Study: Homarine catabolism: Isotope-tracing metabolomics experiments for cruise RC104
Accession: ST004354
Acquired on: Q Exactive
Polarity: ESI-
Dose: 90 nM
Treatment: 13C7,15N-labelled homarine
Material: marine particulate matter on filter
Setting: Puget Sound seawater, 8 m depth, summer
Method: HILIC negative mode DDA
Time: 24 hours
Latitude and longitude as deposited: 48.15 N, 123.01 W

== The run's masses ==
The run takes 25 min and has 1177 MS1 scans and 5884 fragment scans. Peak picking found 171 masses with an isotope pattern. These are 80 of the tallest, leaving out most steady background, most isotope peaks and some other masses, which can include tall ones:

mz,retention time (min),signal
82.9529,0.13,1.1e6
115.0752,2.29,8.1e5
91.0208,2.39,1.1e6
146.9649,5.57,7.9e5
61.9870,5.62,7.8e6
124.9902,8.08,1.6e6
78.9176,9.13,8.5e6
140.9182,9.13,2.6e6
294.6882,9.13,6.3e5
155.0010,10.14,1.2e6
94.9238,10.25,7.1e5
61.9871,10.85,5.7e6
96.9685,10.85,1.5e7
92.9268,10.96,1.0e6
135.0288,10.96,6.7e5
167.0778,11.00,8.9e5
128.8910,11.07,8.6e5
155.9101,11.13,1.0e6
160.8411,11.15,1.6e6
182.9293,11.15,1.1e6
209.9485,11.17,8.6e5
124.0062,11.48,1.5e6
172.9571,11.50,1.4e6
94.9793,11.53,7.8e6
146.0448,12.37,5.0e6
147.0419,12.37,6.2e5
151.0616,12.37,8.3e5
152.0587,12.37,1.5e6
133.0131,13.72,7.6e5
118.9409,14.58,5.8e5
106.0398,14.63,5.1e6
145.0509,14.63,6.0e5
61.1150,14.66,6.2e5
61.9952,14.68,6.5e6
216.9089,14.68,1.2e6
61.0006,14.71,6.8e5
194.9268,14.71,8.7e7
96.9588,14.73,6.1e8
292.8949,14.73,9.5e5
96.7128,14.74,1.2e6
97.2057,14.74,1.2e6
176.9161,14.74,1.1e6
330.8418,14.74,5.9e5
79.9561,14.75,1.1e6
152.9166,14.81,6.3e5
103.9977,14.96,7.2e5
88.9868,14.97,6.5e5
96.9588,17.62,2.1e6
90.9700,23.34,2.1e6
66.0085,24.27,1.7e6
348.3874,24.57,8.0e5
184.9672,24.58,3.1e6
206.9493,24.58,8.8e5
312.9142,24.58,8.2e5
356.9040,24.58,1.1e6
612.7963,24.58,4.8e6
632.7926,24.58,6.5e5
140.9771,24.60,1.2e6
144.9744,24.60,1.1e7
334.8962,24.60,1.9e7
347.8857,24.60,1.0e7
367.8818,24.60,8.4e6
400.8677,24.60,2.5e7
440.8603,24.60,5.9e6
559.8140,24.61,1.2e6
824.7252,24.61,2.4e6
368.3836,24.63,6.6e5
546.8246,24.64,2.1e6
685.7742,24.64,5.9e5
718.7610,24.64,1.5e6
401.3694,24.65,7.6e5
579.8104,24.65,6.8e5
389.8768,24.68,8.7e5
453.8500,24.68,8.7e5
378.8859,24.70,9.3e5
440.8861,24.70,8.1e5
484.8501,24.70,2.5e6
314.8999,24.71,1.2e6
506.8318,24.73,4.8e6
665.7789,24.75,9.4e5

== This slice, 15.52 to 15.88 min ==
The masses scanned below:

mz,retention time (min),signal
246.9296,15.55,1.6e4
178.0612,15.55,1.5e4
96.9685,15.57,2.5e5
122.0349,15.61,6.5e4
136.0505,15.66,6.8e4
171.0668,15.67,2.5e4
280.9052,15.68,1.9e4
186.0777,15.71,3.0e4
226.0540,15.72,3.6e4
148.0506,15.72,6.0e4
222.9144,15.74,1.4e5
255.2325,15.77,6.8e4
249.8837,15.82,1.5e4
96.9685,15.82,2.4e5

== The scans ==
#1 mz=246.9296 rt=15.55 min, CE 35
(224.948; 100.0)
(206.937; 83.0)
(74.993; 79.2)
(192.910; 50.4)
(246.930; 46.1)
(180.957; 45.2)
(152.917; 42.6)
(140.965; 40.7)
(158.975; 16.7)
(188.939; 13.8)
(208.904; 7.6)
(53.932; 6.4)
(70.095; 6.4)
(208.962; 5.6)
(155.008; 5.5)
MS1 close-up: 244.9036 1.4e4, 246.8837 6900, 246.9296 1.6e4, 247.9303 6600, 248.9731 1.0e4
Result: Reads as inorganic or metal-containing ion. Estimated probability 0.80.

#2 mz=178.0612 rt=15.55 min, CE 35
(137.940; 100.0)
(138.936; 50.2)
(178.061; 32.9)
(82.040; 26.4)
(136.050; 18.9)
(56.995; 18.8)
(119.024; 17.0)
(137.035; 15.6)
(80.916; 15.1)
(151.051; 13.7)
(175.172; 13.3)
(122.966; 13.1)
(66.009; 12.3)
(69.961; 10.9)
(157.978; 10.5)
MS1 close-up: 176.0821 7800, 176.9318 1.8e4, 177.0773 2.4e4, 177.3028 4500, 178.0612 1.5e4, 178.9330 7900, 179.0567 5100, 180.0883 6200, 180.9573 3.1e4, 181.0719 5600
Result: Neutral losses: HCN to 151.051, C2H2O to 136.050. No formula scored well. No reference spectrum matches.

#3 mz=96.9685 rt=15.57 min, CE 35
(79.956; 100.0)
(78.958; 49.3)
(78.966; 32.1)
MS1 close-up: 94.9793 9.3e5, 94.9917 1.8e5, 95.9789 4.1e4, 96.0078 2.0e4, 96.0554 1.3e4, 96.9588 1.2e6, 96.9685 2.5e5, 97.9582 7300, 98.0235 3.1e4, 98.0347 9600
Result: Reads as inorganic or metal-containing ion. A better scan would help confirm this. Estimated probability 0.78. The spectrum may be mixed.

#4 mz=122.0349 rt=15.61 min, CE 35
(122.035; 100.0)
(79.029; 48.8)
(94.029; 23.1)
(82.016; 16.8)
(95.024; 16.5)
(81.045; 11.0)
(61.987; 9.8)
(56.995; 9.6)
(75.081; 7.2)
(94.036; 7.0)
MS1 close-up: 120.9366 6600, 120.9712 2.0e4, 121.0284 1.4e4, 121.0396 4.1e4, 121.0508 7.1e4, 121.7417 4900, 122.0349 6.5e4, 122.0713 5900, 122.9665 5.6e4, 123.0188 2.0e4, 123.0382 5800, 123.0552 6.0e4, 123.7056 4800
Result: Neutral losses: HCN to 95.024, HNCO to 79.029. No formula scored well. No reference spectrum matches.

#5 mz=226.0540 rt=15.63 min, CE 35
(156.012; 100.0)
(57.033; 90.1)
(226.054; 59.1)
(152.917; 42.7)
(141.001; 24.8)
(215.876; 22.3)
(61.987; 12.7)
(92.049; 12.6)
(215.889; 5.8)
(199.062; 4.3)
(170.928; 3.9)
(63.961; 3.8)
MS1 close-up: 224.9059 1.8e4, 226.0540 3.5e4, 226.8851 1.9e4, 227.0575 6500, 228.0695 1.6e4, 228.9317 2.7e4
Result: Best ion formula, uncertain: C10H12NO3S-. The call may need more than this one scan.

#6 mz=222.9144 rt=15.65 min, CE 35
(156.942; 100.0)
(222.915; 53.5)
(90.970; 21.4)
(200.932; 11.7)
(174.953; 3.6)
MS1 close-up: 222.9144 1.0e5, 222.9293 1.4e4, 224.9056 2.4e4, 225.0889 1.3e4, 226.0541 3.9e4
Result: Reads as inorganic or metal-containing ion. Estimated probability 0.80.

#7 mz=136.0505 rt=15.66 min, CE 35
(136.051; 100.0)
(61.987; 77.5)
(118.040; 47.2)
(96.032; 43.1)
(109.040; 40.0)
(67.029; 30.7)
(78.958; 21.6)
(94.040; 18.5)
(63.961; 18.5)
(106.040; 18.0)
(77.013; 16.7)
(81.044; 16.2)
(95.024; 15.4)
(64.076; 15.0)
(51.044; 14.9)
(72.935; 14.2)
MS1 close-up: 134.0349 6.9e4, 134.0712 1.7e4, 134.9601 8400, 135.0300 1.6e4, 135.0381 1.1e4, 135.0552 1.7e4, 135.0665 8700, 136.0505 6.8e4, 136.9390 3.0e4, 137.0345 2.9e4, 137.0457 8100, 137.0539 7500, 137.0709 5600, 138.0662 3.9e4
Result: Neutral losses: H2O to 118.040, HCN to 109.040, CH2O to 106.040, C2H2O to 94.040. No formula scored well. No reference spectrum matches.

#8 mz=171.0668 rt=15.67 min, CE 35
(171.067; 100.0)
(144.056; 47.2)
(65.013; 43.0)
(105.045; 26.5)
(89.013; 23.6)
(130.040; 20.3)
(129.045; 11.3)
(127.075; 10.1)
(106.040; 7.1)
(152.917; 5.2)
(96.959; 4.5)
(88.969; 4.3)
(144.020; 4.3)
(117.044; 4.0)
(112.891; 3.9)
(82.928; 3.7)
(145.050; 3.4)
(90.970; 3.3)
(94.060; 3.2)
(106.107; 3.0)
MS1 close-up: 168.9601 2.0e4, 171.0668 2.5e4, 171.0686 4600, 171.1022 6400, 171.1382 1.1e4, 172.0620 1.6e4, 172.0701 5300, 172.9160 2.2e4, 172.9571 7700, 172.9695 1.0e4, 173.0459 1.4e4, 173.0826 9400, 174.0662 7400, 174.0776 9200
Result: Best ion formula, uncertain: C9H7N4-. The call may need more than this one scan.

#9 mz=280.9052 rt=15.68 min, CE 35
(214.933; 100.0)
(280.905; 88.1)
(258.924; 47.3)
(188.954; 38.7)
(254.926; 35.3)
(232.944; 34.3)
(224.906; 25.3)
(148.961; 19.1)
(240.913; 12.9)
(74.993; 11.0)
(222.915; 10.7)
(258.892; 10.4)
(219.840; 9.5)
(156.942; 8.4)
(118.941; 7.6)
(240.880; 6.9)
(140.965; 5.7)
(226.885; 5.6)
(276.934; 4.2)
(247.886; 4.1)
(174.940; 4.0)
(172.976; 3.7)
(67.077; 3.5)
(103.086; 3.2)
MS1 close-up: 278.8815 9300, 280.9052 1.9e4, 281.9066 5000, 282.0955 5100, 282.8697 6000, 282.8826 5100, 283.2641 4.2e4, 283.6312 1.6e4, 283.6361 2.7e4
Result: Reads as inorganic or metal-containing ion. Estimated probability 0.80.

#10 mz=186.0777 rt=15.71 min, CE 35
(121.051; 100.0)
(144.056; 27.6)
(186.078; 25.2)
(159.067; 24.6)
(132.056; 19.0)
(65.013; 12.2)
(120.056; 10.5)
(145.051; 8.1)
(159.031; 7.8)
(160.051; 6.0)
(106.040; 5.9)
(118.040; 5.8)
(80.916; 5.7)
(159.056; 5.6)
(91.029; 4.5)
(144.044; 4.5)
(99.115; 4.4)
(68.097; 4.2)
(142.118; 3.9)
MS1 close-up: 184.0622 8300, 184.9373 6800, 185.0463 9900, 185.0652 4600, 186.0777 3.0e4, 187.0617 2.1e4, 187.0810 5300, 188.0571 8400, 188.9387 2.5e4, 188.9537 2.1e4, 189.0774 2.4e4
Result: Composition C9H8N5-; not identified further. A better scan would help confirm this.

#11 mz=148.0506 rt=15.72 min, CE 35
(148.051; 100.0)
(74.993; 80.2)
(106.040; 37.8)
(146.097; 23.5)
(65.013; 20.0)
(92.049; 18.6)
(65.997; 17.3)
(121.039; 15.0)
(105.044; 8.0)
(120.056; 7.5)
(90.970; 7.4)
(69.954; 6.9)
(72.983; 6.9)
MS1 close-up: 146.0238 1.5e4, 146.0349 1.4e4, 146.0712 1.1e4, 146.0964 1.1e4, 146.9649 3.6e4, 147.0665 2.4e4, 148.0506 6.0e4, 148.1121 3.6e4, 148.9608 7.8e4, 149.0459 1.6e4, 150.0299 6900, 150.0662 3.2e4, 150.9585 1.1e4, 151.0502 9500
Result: Neutral losses: HCN to 121.039, C2H2O to 106.040, HNCO to 105.044. No formula scored well. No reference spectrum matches.

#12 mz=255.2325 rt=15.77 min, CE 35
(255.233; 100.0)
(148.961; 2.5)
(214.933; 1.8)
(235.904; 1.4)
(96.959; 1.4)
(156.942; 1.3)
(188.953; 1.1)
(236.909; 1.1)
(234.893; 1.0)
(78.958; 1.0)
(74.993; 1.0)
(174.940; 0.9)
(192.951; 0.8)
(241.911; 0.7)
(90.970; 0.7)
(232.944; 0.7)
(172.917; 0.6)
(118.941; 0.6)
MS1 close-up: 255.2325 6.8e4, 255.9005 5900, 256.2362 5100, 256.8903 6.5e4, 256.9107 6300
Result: Ion C16H31O2-, likely [M-H]- of C16H32O2; structure open.

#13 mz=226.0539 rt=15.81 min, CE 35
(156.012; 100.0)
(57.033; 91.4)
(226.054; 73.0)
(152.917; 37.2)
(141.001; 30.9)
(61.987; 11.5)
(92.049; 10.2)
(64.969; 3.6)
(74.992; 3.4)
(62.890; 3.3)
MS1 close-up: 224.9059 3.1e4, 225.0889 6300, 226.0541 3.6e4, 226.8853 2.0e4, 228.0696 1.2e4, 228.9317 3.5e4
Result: Best ion formula, uncertain: C10H12NO3S-. The call may need more than this one scan.

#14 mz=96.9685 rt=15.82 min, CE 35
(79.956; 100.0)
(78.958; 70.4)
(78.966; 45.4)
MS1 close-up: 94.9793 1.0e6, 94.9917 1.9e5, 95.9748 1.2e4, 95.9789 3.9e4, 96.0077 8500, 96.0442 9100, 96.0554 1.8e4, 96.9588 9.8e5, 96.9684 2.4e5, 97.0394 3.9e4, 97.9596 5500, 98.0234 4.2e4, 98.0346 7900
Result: Reads as inorganic or metal-containing ion. Estimated probability 0.80. The spectrum may be mixed.

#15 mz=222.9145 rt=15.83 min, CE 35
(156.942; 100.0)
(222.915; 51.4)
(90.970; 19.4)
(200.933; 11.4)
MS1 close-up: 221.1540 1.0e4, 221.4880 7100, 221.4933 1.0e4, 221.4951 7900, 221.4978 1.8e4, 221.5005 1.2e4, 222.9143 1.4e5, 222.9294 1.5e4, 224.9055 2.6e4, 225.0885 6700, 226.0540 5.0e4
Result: Reads as inorganic or metal-containing ion. Estimated probability 0.80.

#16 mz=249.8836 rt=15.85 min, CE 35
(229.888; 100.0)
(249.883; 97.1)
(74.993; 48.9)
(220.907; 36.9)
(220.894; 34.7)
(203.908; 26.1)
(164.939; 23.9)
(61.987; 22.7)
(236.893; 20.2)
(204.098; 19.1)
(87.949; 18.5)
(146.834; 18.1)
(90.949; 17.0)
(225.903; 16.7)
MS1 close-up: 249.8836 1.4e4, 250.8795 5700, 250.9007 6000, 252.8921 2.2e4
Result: Reads as inorganic or metal-containing ion. Estimated probability 0.65.

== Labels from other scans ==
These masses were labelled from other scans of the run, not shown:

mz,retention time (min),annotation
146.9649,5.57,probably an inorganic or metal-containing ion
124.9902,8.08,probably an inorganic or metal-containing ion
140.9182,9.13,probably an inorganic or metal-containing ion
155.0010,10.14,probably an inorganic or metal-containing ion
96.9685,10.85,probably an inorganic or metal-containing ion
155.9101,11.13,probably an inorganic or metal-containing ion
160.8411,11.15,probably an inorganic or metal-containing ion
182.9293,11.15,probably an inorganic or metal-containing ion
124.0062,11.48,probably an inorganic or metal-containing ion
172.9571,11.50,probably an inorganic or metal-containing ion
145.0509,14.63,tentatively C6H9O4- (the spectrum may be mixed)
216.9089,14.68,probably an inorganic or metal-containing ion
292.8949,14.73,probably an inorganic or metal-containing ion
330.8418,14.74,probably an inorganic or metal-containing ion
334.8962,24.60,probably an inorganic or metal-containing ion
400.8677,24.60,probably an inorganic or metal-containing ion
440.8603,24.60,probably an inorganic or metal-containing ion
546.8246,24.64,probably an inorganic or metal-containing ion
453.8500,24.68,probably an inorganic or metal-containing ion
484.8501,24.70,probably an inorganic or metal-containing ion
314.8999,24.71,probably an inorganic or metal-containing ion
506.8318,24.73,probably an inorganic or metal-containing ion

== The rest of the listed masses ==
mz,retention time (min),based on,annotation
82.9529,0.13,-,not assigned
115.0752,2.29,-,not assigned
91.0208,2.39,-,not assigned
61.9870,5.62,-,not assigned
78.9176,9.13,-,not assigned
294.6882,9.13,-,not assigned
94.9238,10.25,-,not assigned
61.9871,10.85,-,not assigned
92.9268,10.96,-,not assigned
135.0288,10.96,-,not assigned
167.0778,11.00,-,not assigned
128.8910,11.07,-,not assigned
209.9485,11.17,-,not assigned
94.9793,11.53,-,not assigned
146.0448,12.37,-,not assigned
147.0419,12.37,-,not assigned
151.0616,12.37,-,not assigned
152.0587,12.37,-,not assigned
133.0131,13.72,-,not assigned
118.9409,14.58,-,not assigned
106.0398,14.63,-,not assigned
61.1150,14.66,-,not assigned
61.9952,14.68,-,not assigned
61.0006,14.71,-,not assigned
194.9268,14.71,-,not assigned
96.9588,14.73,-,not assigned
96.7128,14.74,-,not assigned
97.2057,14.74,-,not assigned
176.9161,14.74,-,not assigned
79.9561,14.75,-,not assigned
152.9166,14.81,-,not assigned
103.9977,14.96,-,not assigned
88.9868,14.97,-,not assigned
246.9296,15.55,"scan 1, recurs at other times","probably an inorganic or metal-containing ion (perhaps background, or a peak's tail)"
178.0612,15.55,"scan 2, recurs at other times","not assigned (perhaps background, or a peak's tail)"
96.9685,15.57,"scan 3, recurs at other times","probably an inorganic or metal-containing ion (perhaps background, or a peak's tail)"
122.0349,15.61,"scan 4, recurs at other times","not assigned (perhaps background, or a peak's tail)"
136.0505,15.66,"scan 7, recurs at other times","not assigned (perhaps background, or a peak's tail)"
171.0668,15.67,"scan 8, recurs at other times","tentatively C9H7N4- (perhaps background, or a peak's tail)"
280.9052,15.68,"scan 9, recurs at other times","probably an inorganic or metal-containing ion (perhaps background, or a peak's tail)"
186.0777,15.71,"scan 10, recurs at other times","probably C9H8N5- (perhaps background, or a peak's tail)"
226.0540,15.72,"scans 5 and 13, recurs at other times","tentatively C10H12NO3S- (perhaps background, or a peak's tail)"
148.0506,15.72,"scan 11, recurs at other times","not assigned (perhaps background, or a peak's tail)"
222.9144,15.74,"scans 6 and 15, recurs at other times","probably an inorganic or metal-containing ion (perhaps background, or a peak's tail)"
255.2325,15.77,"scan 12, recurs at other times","probably C16H32O2 [M-H]- (perhaps background, or a peak's tail)"
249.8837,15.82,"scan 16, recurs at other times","probably an inorganic or metal-containing ion (perhaps background, or a peak's tail)"
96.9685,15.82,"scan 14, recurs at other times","probably an inorganic or metal-containing ion (perhaps background, or a peak's tail)"
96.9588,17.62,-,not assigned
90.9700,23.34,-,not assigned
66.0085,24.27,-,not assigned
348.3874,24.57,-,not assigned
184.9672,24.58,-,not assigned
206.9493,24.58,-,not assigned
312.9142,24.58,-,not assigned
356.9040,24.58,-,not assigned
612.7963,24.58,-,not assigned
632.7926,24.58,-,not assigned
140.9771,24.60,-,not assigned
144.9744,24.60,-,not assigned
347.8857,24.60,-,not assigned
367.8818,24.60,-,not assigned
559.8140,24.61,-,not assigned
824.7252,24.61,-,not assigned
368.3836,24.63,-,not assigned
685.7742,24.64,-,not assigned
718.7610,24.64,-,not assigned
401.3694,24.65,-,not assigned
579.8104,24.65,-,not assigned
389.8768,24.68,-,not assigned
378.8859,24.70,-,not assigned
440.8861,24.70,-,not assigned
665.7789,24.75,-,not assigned